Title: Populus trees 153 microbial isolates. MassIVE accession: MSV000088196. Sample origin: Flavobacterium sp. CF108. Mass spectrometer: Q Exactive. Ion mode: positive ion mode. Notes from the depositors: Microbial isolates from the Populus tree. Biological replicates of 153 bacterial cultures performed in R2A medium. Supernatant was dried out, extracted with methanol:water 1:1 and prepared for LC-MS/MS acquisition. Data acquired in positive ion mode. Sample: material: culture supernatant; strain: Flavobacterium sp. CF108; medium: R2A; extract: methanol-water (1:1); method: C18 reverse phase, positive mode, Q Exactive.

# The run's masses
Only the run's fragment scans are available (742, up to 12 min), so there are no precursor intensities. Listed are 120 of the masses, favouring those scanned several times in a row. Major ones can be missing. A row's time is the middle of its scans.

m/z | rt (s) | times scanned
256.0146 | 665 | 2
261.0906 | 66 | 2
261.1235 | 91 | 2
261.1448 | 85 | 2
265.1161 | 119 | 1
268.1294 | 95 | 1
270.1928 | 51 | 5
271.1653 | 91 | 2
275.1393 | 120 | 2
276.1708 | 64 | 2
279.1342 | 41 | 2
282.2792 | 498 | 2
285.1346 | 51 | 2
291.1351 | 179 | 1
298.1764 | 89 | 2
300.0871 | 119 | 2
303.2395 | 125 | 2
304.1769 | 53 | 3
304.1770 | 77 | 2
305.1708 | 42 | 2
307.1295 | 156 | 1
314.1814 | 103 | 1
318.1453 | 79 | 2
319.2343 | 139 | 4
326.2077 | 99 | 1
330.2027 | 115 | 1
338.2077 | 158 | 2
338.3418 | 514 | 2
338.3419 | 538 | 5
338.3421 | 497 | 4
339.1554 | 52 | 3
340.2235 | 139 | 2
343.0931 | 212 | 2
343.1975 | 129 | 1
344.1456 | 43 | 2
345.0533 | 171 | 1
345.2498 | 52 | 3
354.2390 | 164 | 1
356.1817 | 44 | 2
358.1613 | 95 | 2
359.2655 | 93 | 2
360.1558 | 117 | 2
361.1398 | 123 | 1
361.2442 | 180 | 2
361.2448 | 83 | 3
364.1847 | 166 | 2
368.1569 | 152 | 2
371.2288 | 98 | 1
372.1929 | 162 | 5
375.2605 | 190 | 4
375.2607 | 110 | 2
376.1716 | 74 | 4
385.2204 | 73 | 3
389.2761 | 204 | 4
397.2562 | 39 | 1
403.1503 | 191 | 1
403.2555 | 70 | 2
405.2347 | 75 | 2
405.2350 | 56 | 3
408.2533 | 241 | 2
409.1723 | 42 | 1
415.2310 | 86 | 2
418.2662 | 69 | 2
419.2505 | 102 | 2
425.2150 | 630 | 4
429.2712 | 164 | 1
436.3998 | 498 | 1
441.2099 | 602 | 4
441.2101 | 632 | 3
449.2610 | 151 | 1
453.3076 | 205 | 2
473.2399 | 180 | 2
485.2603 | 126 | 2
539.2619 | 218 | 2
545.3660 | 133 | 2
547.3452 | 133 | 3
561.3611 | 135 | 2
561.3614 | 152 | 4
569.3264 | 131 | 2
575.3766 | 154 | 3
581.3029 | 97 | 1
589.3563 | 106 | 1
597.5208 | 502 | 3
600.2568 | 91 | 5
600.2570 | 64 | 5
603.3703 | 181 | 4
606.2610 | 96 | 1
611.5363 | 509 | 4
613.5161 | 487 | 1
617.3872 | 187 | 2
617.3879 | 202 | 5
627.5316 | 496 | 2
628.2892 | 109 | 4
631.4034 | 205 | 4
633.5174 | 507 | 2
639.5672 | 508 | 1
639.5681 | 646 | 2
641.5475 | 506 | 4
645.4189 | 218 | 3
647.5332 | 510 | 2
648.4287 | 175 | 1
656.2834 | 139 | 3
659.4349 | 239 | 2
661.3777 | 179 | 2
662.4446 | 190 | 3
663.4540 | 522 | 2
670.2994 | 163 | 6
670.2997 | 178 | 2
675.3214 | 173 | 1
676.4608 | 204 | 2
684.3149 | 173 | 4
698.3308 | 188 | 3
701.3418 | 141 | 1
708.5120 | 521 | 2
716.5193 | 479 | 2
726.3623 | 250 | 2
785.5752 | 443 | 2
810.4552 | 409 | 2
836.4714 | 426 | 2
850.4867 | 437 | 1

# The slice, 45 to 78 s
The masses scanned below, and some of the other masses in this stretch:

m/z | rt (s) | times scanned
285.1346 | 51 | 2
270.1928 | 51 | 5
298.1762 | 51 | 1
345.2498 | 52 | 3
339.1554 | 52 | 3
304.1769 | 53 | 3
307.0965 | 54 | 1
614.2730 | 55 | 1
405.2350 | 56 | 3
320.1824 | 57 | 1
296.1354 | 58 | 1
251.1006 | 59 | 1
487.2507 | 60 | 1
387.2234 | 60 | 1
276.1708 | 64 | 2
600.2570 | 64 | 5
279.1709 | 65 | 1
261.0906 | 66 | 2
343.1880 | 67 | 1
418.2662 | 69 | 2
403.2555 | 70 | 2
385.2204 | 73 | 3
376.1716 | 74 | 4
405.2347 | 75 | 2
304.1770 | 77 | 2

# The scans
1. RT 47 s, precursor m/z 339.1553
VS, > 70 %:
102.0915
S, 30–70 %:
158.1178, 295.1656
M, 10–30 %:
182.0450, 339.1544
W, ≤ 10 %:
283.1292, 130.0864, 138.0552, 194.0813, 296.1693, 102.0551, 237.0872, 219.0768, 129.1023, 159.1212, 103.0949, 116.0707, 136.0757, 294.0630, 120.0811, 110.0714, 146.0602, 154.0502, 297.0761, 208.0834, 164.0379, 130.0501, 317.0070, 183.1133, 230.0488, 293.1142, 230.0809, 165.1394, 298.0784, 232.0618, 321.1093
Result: The ion is C16H23N2O6+. This ion alone may not settle the call. Confidence 0.94.
Assigned peaks: 102.0915 C5H12NO+ | 130.0864 C6H12NO2+ | 138.0552 C7H8NO2+ | 158.1178 C8H16NO2+ | 182.0450 C8H8NO4+ | 194.0813 C10H12NO3+ | 283.1292 C13H19N2O5+ | 295.1656 C15H23N2O4+ | 339.1544 precursor

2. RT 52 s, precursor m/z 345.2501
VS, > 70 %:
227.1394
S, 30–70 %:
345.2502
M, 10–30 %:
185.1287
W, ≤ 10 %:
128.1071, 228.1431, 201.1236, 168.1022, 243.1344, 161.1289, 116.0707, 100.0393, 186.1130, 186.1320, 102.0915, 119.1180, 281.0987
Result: Ion C16H33N4O4+, likely [M+H]+ of C16H32N4O4; structure open. Confidence 0.97.
Candidates for C16H32N4O4 [M+H]+, with the chance of each: 0.19 CC(=O)NCCCCCNC(=O)CCC(=O)N(O)CCCCCN (in silico) | 0.81 other
Assigned peaks: 128.1071 C7H14NO+ | 185.1287 C9H17N2O2+ | 201.1236 C9H17N2O3+ | 227.1394 C11H19N2O3+ | 345.2502 precursor

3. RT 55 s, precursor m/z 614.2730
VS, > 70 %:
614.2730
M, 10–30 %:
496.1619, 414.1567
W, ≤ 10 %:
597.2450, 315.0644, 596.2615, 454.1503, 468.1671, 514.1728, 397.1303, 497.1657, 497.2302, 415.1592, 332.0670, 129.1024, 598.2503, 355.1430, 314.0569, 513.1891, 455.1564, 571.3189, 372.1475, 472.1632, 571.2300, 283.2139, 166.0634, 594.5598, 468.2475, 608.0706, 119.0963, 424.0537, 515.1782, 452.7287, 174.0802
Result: Level 4: C30H37F2N7O3S | [M+H]+.
Assigned peaks: 129.1024 C6H13N2O+ | 332.0670 C16H12F2N3OS+ | 372.1475 C18H19FN5O3+ | 397.1303 C21H19F2N4S+ | 454.1503 C23H22F2N5OS+ | 496.1619 C25H24F2N5O2S+ | 497.2302 C26H31F2N6S+ | 513.1891 C25H27F2N6O2S+ | 514.1728 C25H26F2N5O3S+ | 571.2300 C28H33F2N6O3S+ | 596.2615 C30H36F2N7O2S+ | 597.2450 C30H35F2N6O3S+ | 614.2730 precursor

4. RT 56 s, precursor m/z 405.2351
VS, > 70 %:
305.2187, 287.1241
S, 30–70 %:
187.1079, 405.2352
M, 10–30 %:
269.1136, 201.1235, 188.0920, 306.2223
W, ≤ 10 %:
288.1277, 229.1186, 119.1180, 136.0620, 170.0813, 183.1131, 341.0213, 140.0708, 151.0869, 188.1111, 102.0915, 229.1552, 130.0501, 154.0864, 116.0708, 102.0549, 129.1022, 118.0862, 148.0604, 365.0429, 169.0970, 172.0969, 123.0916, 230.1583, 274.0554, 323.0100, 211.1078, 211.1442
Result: Ion C17H33N4O7+, likely [M+H]+ of C17H32N4O7; structure open. Confidence 0.99. Likely class: Fatty Acyls.
Candidates for C17H32N4O7 [M+H]+, with the chance of each: 0.18 NCCCCCN(O)C(=O)CCC(=O)NCCCCN(O)C(=O)CCC(=O)O (in silico) | 0.82 other
Assigned peaks: 119.1180 C5H15N2O+ | 170.0813 C8H12NO3+ | 183.1131 C9H15N2O2+ | 187.1079 C8H15N2O3+ | 188.0920 C8H14NO4+ | 201.1235 C9H17N2O3+ | 229.1186 C10H17N2O4+ | 287.1241 C12H19N2O6+ | 305.2187 C13H29N4O4+ | 405.2352 precursor

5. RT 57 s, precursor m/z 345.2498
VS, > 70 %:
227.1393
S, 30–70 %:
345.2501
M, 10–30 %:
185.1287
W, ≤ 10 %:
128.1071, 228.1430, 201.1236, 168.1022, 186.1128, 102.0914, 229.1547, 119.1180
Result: Ion C16H33N4O4+, likely [M+H]+ of C16H32N4O4; structure open. Confidence 0.97.
Candidates for C16H32N4O4 [M+H]+, with the chance of each: 0.19 CC(=O)NCCCCCNC(=O)CCC(=O)N(O)CCCCCN (in silico) | 0.81 other
Assigned peaks: 128.1071 C7H14NO+ | 185.1287 C9H17N2O2+ | 201.1236 C9H17N2O3+ | 227.1393 C11H19N2O3+ | 345.2501 precursor

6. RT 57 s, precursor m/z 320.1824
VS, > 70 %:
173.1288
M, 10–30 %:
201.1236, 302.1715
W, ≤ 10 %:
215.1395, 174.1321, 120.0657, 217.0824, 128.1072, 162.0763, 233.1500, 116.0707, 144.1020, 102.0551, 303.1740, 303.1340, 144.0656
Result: Ion C13H26N3O6+, likely [M+H]+ of C13H25N3O6; structure open. Confidence 1.00.
Candidates for C13H25N3O6 [M+H]+, with the chance of each: 0.06 Ser-Leu-Thr, CC(C)CC(NC(=O)C(N)CO)C(=O)NC(C(=O)O)C(C)O | 0.04 Ser-Ile-Thr, CCC(C)C(NC(=O)C(N)CO)C(=O)NC(C(=O)O)C(C)O | 0.90 other
Assigned peaks: 120.0657 C4H10NO3+ | 173.1288 C8H17N2O2+ | 201.1236 C9H17N2O3+ | 215.1395 C10H19N2O3+ | 302.1715 C13H24N3O5+

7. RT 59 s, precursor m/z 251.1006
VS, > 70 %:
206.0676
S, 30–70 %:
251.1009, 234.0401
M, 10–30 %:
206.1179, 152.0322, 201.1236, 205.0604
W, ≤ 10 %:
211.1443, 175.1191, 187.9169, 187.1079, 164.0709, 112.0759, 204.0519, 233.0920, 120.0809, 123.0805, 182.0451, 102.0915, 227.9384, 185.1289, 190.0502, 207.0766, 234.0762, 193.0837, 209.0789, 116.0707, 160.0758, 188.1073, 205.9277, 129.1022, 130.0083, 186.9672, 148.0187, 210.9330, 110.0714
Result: Tentative composition C10H16N2NaO4+. This scan alone may not settle the call.

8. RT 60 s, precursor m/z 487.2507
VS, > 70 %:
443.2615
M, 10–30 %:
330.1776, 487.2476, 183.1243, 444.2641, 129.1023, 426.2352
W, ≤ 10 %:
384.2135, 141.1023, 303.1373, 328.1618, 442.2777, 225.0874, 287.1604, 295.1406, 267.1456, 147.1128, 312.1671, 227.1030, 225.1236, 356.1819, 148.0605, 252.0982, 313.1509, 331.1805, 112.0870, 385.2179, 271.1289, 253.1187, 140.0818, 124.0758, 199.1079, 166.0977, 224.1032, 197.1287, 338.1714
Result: Mass differences fit CO2 to 443.2615. By mass alone: 141.1023 C7H13N2O+, 129.1023 C6H13N2O+. No formula scored well. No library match.

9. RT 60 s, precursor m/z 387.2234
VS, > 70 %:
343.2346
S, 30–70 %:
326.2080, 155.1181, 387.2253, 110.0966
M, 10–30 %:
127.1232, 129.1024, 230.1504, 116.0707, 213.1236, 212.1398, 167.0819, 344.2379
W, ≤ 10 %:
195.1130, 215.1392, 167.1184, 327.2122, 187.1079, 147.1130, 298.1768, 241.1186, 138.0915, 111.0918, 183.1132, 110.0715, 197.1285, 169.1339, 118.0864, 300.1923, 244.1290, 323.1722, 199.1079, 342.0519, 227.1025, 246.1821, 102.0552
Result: Ion C17H31N4O6+, likely [M+H]+ of C17H30N4O6; structure open. This scan alone may not settle the call. Confidence 0.84.
Assigned peaks: 110.0715 C5H8N3+ | 110.0966 C7H12N+ | 111.0918 C6H11N2+ | 116.0707 C5H10NO2+ | 118.0864 C5H12NO2+ | 127.1232 C7H15N2+ | 129.1024 C6H13N2O+ | 138.0915 C8H12NO+ | 147.1130 C6H15N2O2+ | 155.1181 C8H15N2O+ | 167.0819 C8H11N2O2+ | 167.1184 C9H15N2O+ | 169.1339 C9H17N2O+ | 183.1132 C9H15N2O2+ | 187.1079 C8H15N2O3+ | 195.1130 C10H15N2O2+ | 197.1285 C10H17N2O2+ | 212.1398 C10H18N3O2+ | 213.1236 C10H17N2O3+ | 215.1392 C10H19N2O3+ | 230.1504 C10H20N3O3+ | 241.1186 C11H17N2O4+ | 298.1768 C14H24N3O4+ | 326.2080 C16H28N3O4+ | 343.2346 C16H31N4O4+ | 387.2253 precursor

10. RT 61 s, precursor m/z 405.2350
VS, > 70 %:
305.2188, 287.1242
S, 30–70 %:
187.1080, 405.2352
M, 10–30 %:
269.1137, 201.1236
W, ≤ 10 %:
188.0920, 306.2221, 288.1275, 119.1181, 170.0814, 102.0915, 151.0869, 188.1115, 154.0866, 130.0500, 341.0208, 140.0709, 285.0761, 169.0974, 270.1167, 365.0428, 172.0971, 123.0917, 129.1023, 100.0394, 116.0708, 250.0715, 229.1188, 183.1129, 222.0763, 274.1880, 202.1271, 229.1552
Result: Ion C17H33N4O7+, likely [M+H]+ of C17H32N4O7; structure open. Confidence 0.99.
Candidates for C17H32N4O7 [M+H]+, with the chance of each: 0.18 NCCCCCN(O)C(=O)CCC(=O)NCCCCN(O)C(=O)CCC(=O)O (in silico) | 0.82 other
Assigned peaks: 102.0915 C5H12NO+ | 119.1181 C5H15N2O+ | 170.0814 C8H12NO3+ | 187.1080 C8H15N2O3+ | 188.0920 C8H14NO4+ | 201.1236 C9H17N2O3+ | 287.1242 C12H19N2O6+ | 305.2188 C13H29N4O4+ | 405.2352 precursor

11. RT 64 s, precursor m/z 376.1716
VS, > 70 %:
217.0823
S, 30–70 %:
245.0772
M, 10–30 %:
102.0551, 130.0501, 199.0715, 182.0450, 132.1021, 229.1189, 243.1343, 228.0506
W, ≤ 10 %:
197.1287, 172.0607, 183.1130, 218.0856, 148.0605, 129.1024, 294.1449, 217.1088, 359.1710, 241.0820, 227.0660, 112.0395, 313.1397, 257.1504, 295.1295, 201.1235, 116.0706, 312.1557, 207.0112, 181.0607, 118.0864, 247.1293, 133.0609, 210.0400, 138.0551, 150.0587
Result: Ion C15H26N3O8+, likely [M+H]+ of C15H25N3O8; structure open. Confidence 0.98.
Assigned peaks: 102.0551 C4H8NO2+ | 112.0395 C5H6NO2+ | 129.1024 C6H13N2O+ | 130.0501 C5H8NO3+ | 132.1021 C6H14NO2+ | 148.0605 C5H10NO4+ | 172.0607 C7H10NO4+ | 182.0450 C8H8NO4+ | 183.1130 C9H15N2O2+ | 197.1287 C10H17N2O2+ | 199.0715 C8H11N2O4+ | 217.0823 C8H13N2O5+ | 227.0660 C9H11N2O5+ | 228.0506 C9H10NO6+ | 229.1189 C10H17N2O4+ | 241.0820 C10H13N2O5+ | 243.1343 C11H19N2O4+ | 245.0772 C9H13N2O6+ | 257.1504 C12H21N2O4+ | 294.1449 C14H20N3O4+ | 313.1397 C14H21N2O6+

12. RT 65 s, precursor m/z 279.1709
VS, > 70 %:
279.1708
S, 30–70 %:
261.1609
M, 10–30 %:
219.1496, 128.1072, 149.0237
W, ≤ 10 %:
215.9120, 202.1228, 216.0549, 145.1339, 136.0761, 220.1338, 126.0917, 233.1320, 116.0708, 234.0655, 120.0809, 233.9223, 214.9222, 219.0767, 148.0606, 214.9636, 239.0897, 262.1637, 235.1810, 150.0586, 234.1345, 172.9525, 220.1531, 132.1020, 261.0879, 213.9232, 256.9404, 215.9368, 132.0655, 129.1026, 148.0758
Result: Ion C15H23N2O3+, likely [M+H]+ of C15H22N2O3; structure open. Confidence 0.77.
Assigned peaks: 116.0708 C5H10NO2+ | 120.0809 C8H10N+ | 126.0917 C7H12NO+ | 128.1072 C7H14NO+ | 129.1026 C6H13N2O+ | 132.0655 C5H10NO3+ | 132.1020 C6H14NO2+ | 136.0761 C8H10NO+ | 145.1339 C7H17N2O+ | 148.0758 C9H10NO+ | 149.0237 C8H5O3+ | 202.1228 C13H16NO+ | 219.1496 C13H19N2O+ | 220.1338 C13H18NO2+ | 235.1810 C14H23N2O+ | 261.1609 C15H21N2O2+ | 279.1708 precursor

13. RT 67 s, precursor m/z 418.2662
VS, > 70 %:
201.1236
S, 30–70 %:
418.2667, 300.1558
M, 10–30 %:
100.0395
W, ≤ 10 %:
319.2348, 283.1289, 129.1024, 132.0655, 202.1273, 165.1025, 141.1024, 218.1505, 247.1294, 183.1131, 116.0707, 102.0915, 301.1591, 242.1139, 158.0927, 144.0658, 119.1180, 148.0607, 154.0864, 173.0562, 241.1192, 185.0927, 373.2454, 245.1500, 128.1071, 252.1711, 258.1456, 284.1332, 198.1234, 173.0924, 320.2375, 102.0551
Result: The ion is C18H36N5O6+. Confidence 1.00.
Assigned peaks: 100.0395 C4H6NO2+ | 129.1024 C6H13N2O+ | 132.0655 C5H10NO3+ | 201.1236 C9H17N2O3+ | 300.1558 C13H22N3O5+ | 319.2348 C14H31N4O4+ | 418.2667 precursor

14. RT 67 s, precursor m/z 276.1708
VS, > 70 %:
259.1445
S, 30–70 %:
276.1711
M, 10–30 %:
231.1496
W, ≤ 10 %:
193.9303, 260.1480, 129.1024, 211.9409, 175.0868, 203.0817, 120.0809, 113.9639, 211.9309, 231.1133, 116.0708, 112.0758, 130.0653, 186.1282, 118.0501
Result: Ion C15H22N3O2+, likely [M+H]+ of C15H21N3O2; structure open. Confidence 0.71. Likely class: Carboxylic acids and derivatives.
Candidates for C15H21N3O2 [M+H]+, with the chance of each: 0.39 3-(4-aminobutyl)-6-benzylpiperazine-2,5-dione, NCCCCC1NC(=O)C(Cc2ccccc2)NC1=O | 0.61 other
Assigned peaks: 120.0809 C8H10N+ | 129.1024 C6H13N2O+ | 175.0868 C10H11N2O+ | 203.0817 C11H11N2O2+ | 231.1496 C14H19N2O+ | 259.1445 C15H19N2O2+ | 276.1711 precursor

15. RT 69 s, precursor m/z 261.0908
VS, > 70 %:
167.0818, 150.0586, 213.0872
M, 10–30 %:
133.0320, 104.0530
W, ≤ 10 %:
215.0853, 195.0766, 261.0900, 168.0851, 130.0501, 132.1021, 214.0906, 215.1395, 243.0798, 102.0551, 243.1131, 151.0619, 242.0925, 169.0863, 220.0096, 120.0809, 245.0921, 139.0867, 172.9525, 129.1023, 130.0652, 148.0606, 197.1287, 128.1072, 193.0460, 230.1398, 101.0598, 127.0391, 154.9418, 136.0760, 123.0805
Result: C10H16N2O4S, [M+H]+: PyroGlu-Met or an isomer (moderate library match). CSCCC(NC(=O)C1CCC(=O)N1)C(=O)O. Compound class: Carboxylic acids and derivatives.
Assigned peaks: 102.0551 C4H8NO2+ | 104.0530 C4H10NS+ | 120.0809 C8H10N+ | 129.1023 C6H13N2O+ | 130.0501 C5H8NO3+ | 132.1021 C6H14NO2+ | 133.0320 C5H9O2S+ | 139.0867 C7H11N2O+ | 150.0586 C5H12NO2S+ | 167.0818 C8H11N2O2+ | 195.0766 C9H11N2O3+ | 213.0872 C9H13N2O4+ | 215.0853 C9H15N2O2S+ | 243.0798 C10H15N2O3S+ | 261.0900 precursor

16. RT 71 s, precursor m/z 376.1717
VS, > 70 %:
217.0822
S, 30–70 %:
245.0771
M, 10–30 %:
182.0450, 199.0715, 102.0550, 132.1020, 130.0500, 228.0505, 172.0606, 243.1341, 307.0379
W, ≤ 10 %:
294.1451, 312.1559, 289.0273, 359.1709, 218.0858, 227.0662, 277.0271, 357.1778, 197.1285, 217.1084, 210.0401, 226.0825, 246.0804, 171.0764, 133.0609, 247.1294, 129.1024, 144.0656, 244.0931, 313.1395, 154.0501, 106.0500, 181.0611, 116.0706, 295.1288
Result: Ion C15H26N3O8+, likely [M+H]+ of C15H25N3O8; structure open. Confidence 0.99.
Assigned peaks: 102.0550 C4H8NO2+ | 130.0500 C5H8NO3+ | 132.1020 C6H14NO2+ | 172.0606 C7H10NO4+ | 182.0450 C8H8NO4+ | 197.1285 C10H17N2O2+ | 199.0715 C8H11N2O4+ | 217.0822 C8H13N2O5+ | 227.0662 C9H11N2O5+ | 228.0505 C9H10NO6+ | 243.1341 C11H19N2O4+ | 245.0771 C9H13N2O6+ | 294.1451 C14H20N3O4+ | 312.1559 C14H22N3O5+

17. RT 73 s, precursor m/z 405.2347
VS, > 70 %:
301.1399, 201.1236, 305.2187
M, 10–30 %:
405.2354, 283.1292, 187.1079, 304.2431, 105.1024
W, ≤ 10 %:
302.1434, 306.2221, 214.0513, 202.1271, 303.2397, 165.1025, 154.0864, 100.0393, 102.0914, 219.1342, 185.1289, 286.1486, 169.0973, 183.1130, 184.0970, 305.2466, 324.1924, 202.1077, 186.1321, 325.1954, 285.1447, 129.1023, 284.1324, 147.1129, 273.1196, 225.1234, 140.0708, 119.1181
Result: Ion C17H33N4O7+, likely [M+H]+ of C17H32N4O7; structure open. Confidence 1.00. Likely class: Fatty Acyls.
Candidates for C17H32N4O7 [M+H]+, with the chance of each: 0.16 NCCCCN(O)C(=O)CCC(=O)NCCCCCN(O)C(=O)CCC(=O)O (in silico) | 0.84 other
Assigned peaks: 100.0393 C4H6NO2+ | 105.1024 C4H13N2O+ | 154.0864 C8H12NO2+ | 165.1025 C9H13N2O+ | 187.1079 C8H15N2O3+ | 201.1236 C9H17N2O3+ | 301.1399 C13H21N2O6+ | 303.2397 C14H31N4O3+ | 305.2187 C13H29N4O4+ | 405.2354 precursor

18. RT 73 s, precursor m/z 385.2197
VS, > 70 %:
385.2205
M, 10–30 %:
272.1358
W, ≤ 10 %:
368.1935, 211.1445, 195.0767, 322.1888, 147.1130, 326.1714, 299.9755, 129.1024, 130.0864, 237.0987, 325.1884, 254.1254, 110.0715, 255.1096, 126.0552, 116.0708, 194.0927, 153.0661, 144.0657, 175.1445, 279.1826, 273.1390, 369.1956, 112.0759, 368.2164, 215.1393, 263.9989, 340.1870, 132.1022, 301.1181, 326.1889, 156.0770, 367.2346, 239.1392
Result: Mass differences fit NH3 to 368.1935. Ranked ion formulas (unconfirmed): C16H29N6O5+, score 0.69. Top candidate: [M+H]+ of C16H28N6O5. Under C16H29N6O5+: assigned ions: 368.1935 C16H26N5O5+, 326.1714 C15H24N3O5+, 279.1826 C14H23N4O2+, 272.1358 C10H18N5O4+, 255.1096 C10H15N4O4+, 254.1254 C10H16N5O3+, 239.1392 C12H19N2O3+, 237.0987 C10H13N4O3+, 215.1393 C10H19N2O3+, 211.1445 C11H19N2O2+, 195.0767 C9H11N2O3+, 194.0927 C9H12N3O2+, 175.1445 C8H19N2O2+, 156.0770 C6H10N3O2+, 153.0661 C7H9N2O2+, 147.1130 C6H15N2O2+, 144.0657 C6H10NO3+, 132.1022 C6H14NO2+, 130.0864 C6H12NO2+, 129.1024 C6H13N2O+, 126.0552 C6H8NO2+, 116.0708 C5H10NO2+, 112.0759 C6H10NO+, 110.0715 C5H8N3+. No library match.

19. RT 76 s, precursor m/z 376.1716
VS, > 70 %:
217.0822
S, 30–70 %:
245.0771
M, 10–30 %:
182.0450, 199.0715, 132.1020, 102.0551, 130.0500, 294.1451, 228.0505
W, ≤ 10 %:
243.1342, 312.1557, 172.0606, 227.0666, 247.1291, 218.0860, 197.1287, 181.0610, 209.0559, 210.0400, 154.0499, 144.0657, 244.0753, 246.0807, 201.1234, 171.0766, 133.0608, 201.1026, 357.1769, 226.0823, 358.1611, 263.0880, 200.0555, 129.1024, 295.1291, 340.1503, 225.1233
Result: Ion C15H26N3O8+, likely [M+H]+ of C15H25N3O8; structure open. Confidence 1.00.
Assigned peaks: 102.0551 C4H8NO2+ | 130.0500 C5H8NO3+ | 132.1020 C6H14NO2+ | 172.0606 C7H10NO4+ | 181.0610 C8H9N2O3+ | 182.0450 C8H8NO4+ | 197.1287 C10H17N2O2+ | 199.0715 C8H11N2O4+ | 217.0822 C8H13N2O5+ | 227.0666 C9H11N2O5+ | 228.0505 C9H10NO6+ | 243.1342 C11H19N2O4+ | 245.0771 C9H13N2O6+ | 247.1291 C10H19N2O5+ | 294.1451 C14H20N3O4+ | 312.1557 C14H22N3O5+

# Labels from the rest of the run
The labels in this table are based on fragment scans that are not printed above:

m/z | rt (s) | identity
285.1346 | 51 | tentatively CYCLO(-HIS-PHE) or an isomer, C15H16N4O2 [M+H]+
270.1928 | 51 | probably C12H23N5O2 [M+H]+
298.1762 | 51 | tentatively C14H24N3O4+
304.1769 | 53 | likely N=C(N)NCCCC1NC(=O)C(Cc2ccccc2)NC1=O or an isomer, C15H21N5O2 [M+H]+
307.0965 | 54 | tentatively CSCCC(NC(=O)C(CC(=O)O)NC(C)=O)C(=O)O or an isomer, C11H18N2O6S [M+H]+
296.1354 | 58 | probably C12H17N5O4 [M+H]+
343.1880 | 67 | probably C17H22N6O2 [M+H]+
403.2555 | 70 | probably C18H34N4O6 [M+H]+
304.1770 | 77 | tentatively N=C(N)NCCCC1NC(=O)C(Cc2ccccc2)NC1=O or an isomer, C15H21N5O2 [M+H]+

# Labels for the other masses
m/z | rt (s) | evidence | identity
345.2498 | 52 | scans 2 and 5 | probably C16H32N4O4 [M+H]+
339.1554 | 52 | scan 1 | probably C16H23N2O6+
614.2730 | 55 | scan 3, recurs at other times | probably C30H37F2N7O3S [M+H]+ (perhaps background, or a peak's tail)
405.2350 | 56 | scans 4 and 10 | probably C17H32N4O7 [M+H]+
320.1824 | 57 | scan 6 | probably C13H25N3O6 [M+H]+
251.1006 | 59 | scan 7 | tentatively C10H16N2NaO4+
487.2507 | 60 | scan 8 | unknown
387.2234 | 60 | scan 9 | probably C17H30N4O6 [M+H]+
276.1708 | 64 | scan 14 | probably C15H21N3O2 [M+H]+
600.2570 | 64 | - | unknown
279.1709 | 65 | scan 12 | probably C15H22N2O3 [M+H]+
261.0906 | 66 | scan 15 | tentatively PyroGlu-Met or an isomer, C10H16N2O4S [M+H]+
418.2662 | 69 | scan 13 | C18H36N5O6+
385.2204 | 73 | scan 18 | unknown
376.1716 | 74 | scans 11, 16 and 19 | probably C15H25N3O8 [M+H]+
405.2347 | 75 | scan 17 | probably C17H32N4O7 [M+H]+